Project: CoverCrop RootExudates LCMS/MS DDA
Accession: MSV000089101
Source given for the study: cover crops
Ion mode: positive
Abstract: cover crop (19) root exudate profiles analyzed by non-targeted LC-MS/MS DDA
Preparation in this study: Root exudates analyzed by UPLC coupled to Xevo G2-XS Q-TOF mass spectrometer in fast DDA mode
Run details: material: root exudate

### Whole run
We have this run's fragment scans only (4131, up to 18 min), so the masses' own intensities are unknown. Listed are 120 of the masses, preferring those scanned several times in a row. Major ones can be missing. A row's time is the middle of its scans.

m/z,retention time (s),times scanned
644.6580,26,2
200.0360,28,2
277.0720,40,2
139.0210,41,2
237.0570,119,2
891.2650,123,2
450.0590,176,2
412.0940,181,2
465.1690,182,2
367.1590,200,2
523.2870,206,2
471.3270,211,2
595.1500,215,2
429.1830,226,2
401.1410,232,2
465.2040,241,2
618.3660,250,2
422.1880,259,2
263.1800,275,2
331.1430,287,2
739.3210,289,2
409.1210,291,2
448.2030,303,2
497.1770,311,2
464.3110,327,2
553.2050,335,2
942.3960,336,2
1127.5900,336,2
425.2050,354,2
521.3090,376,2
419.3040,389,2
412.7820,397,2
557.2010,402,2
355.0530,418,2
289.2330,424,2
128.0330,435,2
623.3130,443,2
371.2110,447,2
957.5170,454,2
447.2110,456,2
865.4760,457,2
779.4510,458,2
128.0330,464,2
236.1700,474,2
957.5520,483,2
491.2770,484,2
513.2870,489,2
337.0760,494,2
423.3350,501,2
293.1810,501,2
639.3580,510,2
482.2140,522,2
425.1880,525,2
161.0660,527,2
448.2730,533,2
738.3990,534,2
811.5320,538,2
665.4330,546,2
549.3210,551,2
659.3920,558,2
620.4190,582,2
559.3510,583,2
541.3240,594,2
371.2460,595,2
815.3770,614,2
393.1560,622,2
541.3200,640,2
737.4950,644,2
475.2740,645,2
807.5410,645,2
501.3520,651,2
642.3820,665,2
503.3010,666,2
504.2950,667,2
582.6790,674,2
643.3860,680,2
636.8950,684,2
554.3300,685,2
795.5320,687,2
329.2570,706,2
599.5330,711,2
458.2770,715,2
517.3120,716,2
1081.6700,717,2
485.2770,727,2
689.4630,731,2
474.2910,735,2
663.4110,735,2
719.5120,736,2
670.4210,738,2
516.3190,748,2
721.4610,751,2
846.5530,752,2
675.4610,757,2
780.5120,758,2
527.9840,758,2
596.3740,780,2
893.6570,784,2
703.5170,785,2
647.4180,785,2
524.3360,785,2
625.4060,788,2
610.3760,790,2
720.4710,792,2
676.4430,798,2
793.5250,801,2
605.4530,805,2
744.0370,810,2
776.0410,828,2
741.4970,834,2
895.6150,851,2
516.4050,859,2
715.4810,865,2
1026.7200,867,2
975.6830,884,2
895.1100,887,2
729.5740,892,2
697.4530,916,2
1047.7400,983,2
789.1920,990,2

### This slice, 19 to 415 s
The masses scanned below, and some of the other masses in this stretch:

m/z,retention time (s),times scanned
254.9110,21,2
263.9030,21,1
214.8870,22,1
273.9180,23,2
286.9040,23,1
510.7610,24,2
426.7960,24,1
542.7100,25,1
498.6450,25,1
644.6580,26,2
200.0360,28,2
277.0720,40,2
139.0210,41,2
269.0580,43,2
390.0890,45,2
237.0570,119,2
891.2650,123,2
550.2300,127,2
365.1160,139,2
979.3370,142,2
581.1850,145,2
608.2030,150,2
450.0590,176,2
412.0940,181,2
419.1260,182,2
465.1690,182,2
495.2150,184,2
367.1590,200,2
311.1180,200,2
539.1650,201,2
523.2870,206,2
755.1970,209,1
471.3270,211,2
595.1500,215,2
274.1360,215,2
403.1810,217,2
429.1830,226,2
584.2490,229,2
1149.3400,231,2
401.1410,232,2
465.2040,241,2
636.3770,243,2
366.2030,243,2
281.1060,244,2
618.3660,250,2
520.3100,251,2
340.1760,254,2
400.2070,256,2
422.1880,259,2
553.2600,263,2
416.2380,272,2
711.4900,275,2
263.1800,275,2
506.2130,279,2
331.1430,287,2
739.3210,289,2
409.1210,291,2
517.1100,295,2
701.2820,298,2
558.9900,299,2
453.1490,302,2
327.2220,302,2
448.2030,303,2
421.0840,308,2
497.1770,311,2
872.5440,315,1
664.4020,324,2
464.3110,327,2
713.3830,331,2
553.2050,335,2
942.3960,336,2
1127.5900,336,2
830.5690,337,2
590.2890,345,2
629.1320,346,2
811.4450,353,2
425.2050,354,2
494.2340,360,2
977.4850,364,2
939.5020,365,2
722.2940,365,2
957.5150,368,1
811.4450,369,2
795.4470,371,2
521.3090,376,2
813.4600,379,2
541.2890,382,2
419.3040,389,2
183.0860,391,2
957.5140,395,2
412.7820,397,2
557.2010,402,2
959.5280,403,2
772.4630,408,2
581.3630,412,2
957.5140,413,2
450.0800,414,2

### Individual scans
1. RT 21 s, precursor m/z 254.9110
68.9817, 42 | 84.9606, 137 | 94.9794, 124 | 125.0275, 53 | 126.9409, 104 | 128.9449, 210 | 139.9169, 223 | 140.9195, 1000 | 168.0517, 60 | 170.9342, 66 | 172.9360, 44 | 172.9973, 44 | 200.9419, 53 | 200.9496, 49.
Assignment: Likely inorganic or metal-containing ion.

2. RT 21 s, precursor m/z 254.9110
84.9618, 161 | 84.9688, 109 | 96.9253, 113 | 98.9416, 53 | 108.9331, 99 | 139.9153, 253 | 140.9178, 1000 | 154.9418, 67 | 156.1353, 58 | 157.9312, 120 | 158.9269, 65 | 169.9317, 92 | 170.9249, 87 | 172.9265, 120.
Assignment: Likely inorganic or metal-containing ion.

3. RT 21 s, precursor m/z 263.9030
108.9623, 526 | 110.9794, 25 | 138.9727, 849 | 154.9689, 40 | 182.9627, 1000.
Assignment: Likely inorganic or metal-containing ion.

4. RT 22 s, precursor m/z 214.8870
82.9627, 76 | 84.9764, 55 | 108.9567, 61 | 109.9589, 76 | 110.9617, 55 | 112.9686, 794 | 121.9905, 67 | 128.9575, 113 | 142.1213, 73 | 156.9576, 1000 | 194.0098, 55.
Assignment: Likely inorganic or metal-containing ion.

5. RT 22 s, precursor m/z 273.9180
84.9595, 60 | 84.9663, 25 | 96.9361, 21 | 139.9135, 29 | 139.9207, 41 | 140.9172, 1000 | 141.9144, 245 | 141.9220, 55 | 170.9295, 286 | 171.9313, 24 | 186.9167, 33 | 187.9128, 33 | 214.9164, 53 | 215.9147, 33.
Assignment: Likely inorganic or metal-containing ion.

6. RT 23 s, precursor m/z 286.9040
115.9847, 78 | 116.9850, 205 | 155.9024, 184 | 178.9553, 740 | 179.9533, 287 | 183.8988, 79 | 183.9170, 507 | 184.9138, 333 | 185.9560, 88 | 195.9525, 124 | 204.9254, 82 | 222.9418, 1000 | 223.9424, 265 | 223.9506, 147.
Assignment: Likely inorganic or metal-containing ion.

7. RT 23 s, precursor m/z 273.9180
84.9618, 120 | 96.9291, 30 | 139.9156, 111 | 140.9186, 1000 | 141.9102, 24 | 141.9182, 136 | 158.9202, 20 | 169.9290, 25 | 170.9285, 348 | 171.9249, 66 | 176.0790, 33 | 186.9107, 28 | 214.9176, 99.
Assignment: Likely inorganic or metal-containing ion.

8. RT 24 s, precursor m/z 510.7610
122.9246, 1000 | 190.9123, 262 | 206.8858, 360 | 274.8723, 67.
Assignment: Likely inorganic or metal-containing ion.

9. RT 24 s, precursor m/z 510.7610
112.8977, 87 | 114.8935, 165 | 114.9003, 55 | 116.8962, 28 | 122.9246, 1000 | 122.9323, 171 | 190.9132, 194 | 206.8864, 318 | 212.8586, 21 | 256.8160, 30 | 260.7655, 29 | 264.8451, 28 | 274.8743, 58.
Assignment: Likely inorganic or metal-containing ion.

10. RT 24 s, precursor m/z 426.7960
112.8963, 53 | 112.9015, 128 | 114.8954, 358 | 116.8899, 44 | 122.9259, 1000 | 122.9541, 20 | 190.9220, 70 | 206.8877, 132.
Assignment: Likely inorganic or metal-containing ion.

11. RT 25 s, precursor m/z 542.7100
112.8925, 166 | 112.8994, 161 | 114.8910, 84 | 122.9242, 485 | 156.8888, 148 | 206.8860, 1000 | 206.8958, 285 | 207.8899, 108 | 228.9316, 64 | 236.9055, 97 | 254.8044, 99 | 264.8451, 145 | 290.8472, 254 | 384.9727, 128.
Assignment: Likely inorganic or metal-containing ion.

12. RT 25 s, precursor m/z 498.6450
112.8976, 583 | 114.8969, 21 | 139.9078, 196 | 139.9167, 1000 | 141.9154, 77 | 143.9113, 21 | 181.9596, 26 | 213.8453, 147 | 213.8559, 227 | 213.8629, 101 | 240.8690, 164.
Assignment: Likely inorganic or metal-containing ion.

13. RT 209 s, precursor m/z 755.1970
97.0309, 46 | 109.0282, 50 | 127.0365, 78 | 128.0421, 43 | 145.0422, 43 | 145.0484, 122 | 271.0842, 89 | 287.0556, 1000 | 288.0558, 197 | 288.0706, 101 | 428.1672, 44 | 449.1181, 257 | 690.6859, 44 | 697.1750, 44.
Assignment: C33H39O20+; most likely C33H38O20 as [M+H]+. No structure assigned. Class: Flavonoids.
Peaks: 109.0282 = C6H5O2+; 145.0484 = C6H9O4+; 287.0556 = C15H11O6+; 449.1181 = C14H25O16+

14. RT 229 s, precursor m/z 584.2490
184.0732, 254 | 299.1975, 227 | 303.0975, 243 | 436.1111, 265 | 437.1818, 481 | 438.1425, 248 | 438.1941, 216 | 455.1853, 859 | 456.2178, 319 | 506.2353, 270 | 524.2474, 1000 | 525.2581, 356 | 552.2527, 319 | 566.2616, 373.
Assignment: Tentative composition C30H35N5NaO6+.

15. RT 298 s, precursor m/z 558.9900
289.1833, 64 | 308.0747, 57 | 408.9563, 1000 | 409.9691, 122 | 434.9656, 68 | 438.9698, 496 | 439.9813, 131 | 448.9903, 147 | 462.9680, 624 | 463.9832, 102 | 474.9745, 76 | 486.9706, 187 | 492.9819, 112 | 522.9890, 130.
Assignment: Likely inorganic or metal-containing ion.

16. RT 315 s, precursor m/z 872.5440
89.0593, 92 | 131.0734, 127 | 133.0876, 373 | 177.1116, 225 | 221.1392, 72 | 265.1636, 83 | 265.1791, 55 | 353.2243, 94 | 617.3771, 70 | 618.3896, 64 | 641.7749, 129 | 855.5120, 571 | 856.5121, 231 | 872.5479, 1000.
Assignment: Tentative composition C38H82NO20+.
Peaks: 89.0593 = C4H9O2+; 177.1116 = C8H17O4+; 221.1392 = C10H21O5+; 265.1636 = C12H25O6+; 265.1791 = C16H25O3+; 353.2243 = C27H29+; 855.5120 = C38H79O20+ (NH3 lost); 856.5121 = C37H78NO20+ (CH4 lost); 872.5479 = precursor

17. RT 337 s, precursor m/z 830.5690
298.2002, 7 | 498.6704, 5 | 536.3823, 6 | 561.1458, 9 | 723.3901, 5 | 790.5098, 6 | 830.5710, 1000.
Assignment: Tentative composition C48H81NO8P+.

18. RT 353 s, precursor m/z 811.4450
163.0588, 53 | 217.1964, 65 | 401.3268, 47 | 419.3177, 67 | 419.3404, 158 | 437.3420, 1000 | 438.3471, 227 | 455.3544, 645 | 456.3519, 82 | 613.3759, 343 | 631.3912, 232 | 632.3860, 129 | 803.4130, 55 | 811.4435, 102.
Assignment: Tentative composition C42H67O15+.
Peaks: 163.0588 = C6H11O5+; 217.1964 = C16H25+; 401.3268 = C23H45O5+; 419.3177 = C26H43O4+; 419.3404 = C23H47O6+; 437.3420 = C30H45O2+; 455.3544 = C30H47O3+; 631.3912 = C29H59O14+; 811.4435 = precursor

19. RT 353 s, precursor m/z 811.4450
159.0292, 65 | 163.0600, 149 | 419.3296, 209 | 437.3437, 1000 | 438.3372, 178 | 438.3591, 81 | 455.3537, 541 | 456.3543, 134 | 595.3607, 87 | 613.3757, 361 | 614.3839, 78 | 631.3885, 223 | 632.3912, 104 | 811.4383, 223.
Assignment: Tentative composition C42H67O15+.
Peaks: 159.0292 = C6H7O5+; 163.0600 = C6H11O5+; 419.3296 = C30H43O+; 455.3537 = C30H47O3+; 811.4383 = precursor

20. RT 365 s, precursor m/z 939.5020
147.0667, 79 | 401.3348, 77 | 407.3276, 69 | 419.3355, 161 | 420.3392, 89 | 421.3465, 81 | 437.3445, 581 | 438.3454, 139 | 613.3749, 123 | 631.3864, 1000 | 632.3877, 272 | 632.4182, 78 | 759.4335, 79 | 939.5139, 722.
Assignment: Tentative composition C48H75O18+.
Peaks: 147.0667 = C6H11O4+; 407.3276 = C29H43O+; 419.3355 = C23H47O6+; 421.3465 = C30H45O+; 759.4335 = C42H63O12+

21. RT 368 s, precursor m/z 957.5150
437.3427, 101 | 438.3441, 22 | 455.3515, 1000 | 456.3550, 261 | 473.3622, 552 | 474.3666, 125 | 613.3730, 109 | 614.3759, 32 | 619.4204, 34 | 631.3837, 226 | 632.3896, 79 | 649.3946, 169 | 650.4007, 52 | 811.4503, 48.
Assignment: C48H77O19+; most likely C48H76O19 as [M+H]+. No structure assigned. A better scan would help confirm this.
Peaks: 437.3427 = C30H45O2+; 455.3515 = C30H47O3+; 473.3622 = C30H49O4+; 613.3730 = C36H53O8+; 811.4503 = C42H67O15+

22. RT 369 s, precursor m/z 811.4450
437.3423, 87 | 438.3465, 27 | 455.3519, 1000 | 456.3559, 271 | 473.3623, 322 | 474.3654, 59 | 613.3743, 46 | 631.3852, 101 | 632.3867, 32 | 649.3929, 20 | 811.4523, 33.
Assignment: [M+H]+ of C42H66O15; a weak lead is CC1(C)CCC2(C(=O)O)CCC3(C)C(=CCC4C5(C)CCC(OC6OC(C(=O)O)C(O)C(O)C6OC6OC(CO)C(O)C(O)C6O)C(C)(CO)C5CCC43C)C2C1 or something close to it.
Peaks: 437.3423 = C30H45O2+; 455.3519 = C30H47O3+; 473.3623 = C30H49O4+; 631.3852 = C36H55O9+; 811.4523 = precursor

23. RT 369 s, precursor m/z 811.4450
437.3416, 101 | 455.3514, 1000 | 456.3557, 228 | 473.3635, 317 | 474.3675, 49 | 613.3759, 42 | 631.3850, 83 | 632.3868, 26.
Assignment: [M+H]+ of C42H66O15; a weak lead is CC1(C)CCC2(C(=O)O)CCC3(C)C(=CCC4C5(C)CCC(OC6OC(C(=O)O)C(O)C(O)C6OC6OC(CO)C(O)C(O)C6O)C(C)(CO)C5CCC43C)C2C1 or something close to it.
Peaks: 437.3416 = C30H45O2+; 455.3514 = C30H47O3+; 473.3635 = C30H49O4+; 631.3850 = C36H55O9+

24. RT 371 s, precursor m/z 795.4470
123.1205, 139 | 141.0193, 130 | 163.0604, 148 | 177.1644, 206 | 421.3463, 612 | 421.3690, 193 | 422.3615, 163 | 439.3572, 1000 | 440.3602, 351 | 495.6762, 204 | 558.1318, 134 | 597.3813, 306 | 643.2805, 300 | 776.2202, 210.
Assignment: Tentative composition C42H67O14+.
Peaks: 141.0193 = C6H5O4+; 163.0604 = C6H11O5+; 177.1644 = C13H21+; 421.3463 = C30H45O+; 421.3690 = C27H49O3+; 439.3572 = C30H47O2+

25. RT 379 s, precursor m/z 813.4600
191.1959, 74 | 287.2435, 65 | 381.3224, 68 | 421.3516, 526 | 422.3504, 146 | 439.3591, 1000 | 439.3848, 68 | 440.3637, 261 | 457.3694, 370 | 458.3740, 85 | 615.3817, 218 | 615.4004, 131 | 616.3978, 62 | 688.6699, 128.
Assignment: Tentative composition C42H69O15+.
Peaks: 421.3516 = C23H49O6+; 439.3591 = C30H47O2+; 457.3694 = C30H49O3+
Chance of each structure for C42H68O15 [M+H]+: Kudzusaponin SA1, CC1(C)CC2C3=CCC4C5(C)CCC(OC6OC(C(=O)O)C(O)C(O)C6OC6OC(CO)C(O)C(O)C6O)C(C)(CO)C5CCC4(C)C3(C)CCC2(C)C(O)C1O (20%); CC1(CO)CCC2(CO)C(O)CC3(C)C(=CCC4C5(C)CCC(OC6OC(C(=O)O)C(O)C(OC7OC(CO)C(O)C(O)C7O)C6O)C(C)(C)C5CCC43C)C2C1 (5%); other (75%)

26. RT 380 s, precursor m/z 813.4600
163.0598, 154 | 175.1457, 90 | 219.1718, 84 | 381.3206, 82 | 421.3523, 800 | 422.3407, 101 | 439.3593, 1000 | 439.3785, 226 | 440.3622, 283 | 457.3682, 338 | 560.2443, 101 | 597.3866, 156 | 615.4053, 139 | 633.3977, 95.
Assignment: C42H69O15+; most likely C42H68O15 as [M+H]+. No structure assigned.
Peaks: 163.0598 = C6H11O5+; 421.3523 = C23H49O6+; 439.3593 = C30H47O2+; 439.3785 = C27H51O4+; 457.3682 = C30H49O3+; 597.3866 = C29H57O12+; 633.3977 = C36H57O9+
Chance of each structure for C42H68O15 [M+H]+: Kudzusaponin SA1, CC1(C)CC2C3=CCC4C5(C)CCC(OC6OC(C(=O)O)C(O)C(O)C6OC6OC(CO)C(O)C(O)C6O)C(C)(CO)C5CCC4(C)C3(C)CCC2(C)C(O)C1O (20%); CC1(CO)CCC2(CO)C(O)CC3(C)C(=CCC4C5(C)CCC(OC6OC(C(=O)O)C(O)C(OC7OC(CO)C(O)C(O)C7O)C6O)C(C)(C)C5CCC43C)C2C1 (4%); other (76%)

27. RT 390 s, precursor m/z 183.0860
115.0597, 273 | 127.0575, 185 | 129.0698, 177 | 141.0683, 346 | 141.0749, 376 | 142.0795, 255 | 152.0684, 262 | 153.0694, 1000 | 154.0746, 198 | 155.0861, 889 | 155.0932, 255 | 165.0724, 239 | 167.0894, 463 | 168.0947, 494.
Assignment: Tentative composition C6H15O6+. Much of the strong signal is not assigned to this ion.

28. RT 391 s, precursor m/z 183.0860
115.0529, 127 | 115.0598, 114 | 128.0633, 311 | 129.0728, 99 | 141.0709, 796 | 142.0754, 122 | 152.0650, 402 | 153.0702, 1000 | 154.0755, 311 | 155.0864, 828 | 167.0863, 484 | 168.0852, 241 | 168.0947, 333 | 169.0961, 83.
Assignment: Tentative composition C6H15O6+. Much of the strong signal is not assigned to this ion.

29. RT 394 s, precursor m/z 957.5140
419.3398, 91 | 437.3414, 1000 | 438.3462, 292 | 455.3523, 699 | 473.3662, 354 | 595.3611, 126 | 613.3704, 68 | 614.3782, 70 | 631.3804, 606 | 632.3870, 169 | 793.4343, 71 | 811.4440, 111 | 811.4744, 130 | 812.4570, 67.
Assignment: Tentative composition C48H77O19+.
Peaks: 419.3398 = C23H47O6+; 437.3414 = C30H45O2+; 455.3523 = C30H47O3+; 473.3662 = C30H49O4+; 595.3611 = C36H51O7+; 613.3704 = C36H53O8+; 631.3804 = C36H55O9+; 793.4343 = C42H65O14+; 811.4440 = C42H67O15+; 811.4744 = C39H71O17+

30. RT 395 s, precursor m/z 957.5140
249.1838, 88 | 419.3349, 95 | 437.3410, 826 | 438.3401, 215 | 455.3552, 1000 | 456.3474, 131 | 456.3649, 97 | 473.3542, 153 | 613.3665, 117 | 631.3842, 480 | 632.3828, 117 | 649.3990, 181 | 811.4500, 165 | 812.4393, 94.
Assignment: Tentative composition C48H77O19+. A better scan would help confirm this.
Peaks: 249.1838 = C16H25O2+; 437.3410 = C30H45O2+; 455.3552 = C30H47O3+; 811.4500 = C42H67O15+

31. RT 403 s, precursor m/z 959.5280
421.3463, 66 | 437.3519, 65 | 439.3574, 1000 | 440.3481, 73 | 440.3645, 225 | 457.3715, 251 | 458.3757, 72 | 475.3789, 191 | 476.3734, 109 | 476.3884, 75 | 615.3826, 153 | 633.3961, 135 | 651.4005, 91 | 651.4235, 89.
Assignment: Tentative composition C48H79O19+.
Peaks: 421.3463 = C30H45O+; 439.3574 = C30H47O2+; 457.3715 = C30H49O3+; 475.3789 = C30H51O4+; 633.3961 = C36H57O9+; 651.4005 = C32H59O13+
Chance of each structure for C48H78O19 [M+H]+: soyasaponin A3, CC1OC(OC2C(OC3C(OC4CCC5(C)C(CCC6(C)C5CC=C5C7CC(C)(C)C(O)C(O)C7(C)CCC56C)C4(C)CO)OC(C(=O)O)C(O)C3O)OC(CO)C(O)C2O)C(O)C(O)C1O (20%); CC1OC(OC2C(OC3C(OC4CCC5(C)C(CCC6(C)C5CC=C5C7CC(C)(CO)CC(O)C7(C)CCC56C)C4(C)CO)OC(C(=O)O)C(O)C3O)OC(CO)C(O)C2O)C(O)C(O)C1O (16%); CC1OC(OC2C(OC3C(OC4CCC5(C)C(CCC6(C)C5CC=C5C7CC(C)(C)CC(O)C7(CO)C(O)CC56C)C4(C)C)OC(C(=O)O)C(O)C3O)OC(CO)C(O)C2O)C(O)C(O)C1O (4%); other (60%)

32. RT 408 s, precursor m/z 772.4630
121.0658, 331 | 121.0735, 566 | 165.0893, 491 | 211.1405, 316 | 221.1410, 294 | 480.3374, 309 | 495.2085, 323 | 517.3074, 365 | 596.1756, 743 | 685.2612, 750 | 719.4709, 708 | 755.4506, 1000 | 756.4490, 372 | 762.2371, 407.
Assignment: Tentative composition C36H70NO16+. A better scan would help confirm this.

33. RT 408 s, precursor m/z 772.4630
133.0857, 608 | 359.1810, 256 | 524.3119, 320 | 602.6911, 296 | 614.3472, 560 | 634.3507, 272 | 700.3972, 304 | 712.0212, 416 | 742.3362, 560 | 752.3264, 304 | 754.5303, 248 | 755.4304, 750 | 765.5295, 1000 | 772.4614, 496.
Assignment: Tentative composition C36H70NO16+. A better scan would help confirm this.

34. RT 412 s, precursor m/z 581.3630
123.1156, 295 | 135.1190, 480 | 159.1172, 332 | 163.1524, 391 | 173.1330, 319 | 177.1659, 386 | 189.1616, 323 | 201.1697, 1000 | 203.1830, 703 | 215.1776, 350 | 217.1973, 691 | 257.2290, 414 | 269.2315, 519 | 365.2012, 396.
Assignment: Tentative composition C31H53N2O6S+.
Peaks: 123.1156 = C9H15+; 159.1172 = C12H15+; 173.1330 = C13H17+; 189.1616 = C9H21N2O2+; 203.1830 = C12H27S+; 217.1973 = C13H29S+; 257.2290 = C16H33S+; 269.2315 = C17H33S+; 365.2012 = C17H33O6S+

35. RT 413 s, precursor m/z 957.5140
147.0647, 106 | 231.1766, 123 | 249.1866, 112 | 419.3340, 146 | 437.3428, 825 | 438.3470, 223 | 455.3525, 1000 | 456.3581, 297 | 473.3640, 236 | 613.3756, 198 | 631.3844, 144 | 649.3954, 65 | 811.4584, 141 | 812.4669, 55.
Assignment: C48H77O19+; most likely C48H76O19 as [M+H]+. No structure assigned.
Peaks: 147.0647 = C6H11O4+; 231.1766 = C16H23O+; 249.1866 = C16H25O2+; 437.3428 = C30H45O2+; 455.3525 = C30H47O3+; 473.3640 = C30H49O4+; 811.4584 = C46H67O12+

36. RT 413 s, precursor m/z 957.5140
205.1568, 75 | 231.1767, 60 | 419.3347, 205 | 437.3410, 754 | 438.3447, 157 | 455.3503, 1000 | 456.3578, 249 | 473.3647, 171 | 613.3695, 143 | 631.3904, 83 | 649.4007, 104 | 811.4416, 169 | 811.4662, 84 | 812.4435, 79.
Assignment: C48H77O19+; most likely C48H76O19 as [M+H]+. No structure assigned.
Peaks: 205.1568 = C14H21O+; 231.1767 = C16H23O+; 437.3410 = C30H45O2+; 455.3503 = C30H47O3+; 473.3647 = C30H49O4+; 613.3695 = C36H53O8+; 631.3904 = C29H59O14+; 811.4416 = C42H67O15+

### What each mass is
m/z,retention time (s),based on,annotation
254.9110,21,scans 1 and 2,probably an inorganic or metal-containing ion
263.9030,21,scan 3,probably an inorganic or metal-containing ion
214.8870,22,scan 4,probably an inorganic or metal-containing ion
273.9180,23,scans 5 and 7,probably an inorganic or metal-containing ion
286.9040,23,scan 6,probably an inorganic or metal-containing ion
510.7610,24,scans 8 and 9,probably an inorganic or metal-containing ion
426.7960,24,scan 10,probably an inorganic or metal-containing ion
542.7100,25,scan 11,probably an inorganic or metal-containing ion
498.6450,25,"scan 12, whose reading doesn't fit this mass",unlabelled
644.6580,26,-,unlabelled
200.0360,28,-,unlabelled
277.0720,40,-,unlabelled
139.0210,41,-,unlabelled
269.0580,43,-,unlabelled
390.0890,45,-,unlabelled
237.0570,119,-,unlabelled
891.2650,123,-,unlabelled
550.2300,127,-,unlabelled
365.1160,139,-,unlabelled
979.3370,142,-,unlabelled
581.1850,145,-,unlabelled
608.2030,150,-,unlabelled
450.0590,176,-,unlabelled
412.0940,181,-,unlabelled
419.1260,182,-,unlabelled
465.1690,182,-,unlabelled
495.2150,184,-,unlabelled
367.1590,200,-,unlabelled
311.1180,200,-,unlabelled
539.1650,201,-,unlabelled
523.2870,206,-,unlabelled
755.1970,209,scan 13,probably C33H38O20 [M+H]+
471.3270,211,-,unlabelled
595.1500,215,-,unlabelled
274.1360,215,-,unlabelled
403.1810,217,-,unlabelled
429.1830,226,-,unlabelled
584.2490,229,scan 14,tentatively C30H35N5NaO6+
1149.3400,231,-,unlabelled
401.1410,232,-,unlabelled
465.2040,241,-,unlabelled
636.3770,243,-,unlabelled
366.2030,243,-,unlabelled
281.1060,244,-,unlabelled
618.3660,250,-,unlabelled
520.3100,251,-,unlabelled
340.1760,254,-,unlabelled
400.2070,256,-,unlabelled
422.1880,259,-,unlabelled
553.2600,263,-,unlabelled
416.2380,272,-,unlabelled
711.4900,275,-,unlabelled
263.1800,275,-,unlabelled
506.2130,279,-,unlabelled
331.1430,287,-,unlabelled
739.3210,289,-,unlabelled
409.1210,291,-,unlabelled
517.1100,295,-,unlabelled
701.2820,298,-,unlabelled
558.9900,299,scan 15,probably an inorganic or metal-containing ion
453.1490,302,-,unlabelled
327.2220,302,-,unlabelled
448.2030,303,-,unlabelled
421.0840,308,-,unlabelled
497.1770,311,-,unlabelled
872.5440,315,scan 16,tentatively C38H82NO20+
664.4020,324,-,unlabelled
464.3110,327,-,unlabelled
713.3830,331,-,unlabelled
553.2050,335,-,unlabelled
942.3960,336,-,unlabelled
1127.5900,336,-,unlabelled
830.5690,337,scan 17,tentatively C48H81NO8P+
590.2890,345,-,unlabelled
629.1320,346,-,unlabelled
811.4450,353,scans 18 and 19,tentatively C42H67O15+
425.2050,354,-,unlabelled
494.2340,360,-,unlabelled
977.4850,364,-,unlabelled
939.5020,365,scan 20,tentatively C48H75O18+
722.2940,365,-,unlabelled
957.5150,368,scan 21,probably C48H76O19 [M+H]+
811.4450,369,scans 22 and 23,"tentatively CC1(C)CCC2(C(=O)O)CCC3(C)C(=CCC4C5(C)CCC(OC6OC(C(=O)O)C(O)C(O)C6OC6OC(CO)C(O)C(O)C6O)C(C)(CO)C5CCC43C)C2C1 or an isomer, C42H66O15 [M+H]+"
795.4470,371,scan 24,tentatively C42H67O14+
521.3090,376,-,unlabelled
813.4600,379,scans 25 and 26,probably C42H68O15 [M+H]+
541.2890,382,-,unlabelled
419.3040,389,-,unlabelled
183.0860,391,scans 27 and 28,tentatively C6H15O6+ (the spectrum may be mixed)
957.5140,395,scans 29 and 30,tentatively C48H77O19+
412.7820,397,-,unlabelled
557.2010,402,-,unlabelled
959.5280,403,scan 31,tentatively C48H79O19+
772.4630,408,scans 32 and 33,tentatively C36H70NO16+
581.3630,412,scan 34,tentatively C31H53N2O6S+
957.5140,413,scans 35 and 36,probably C48H76O19 [M+H]+
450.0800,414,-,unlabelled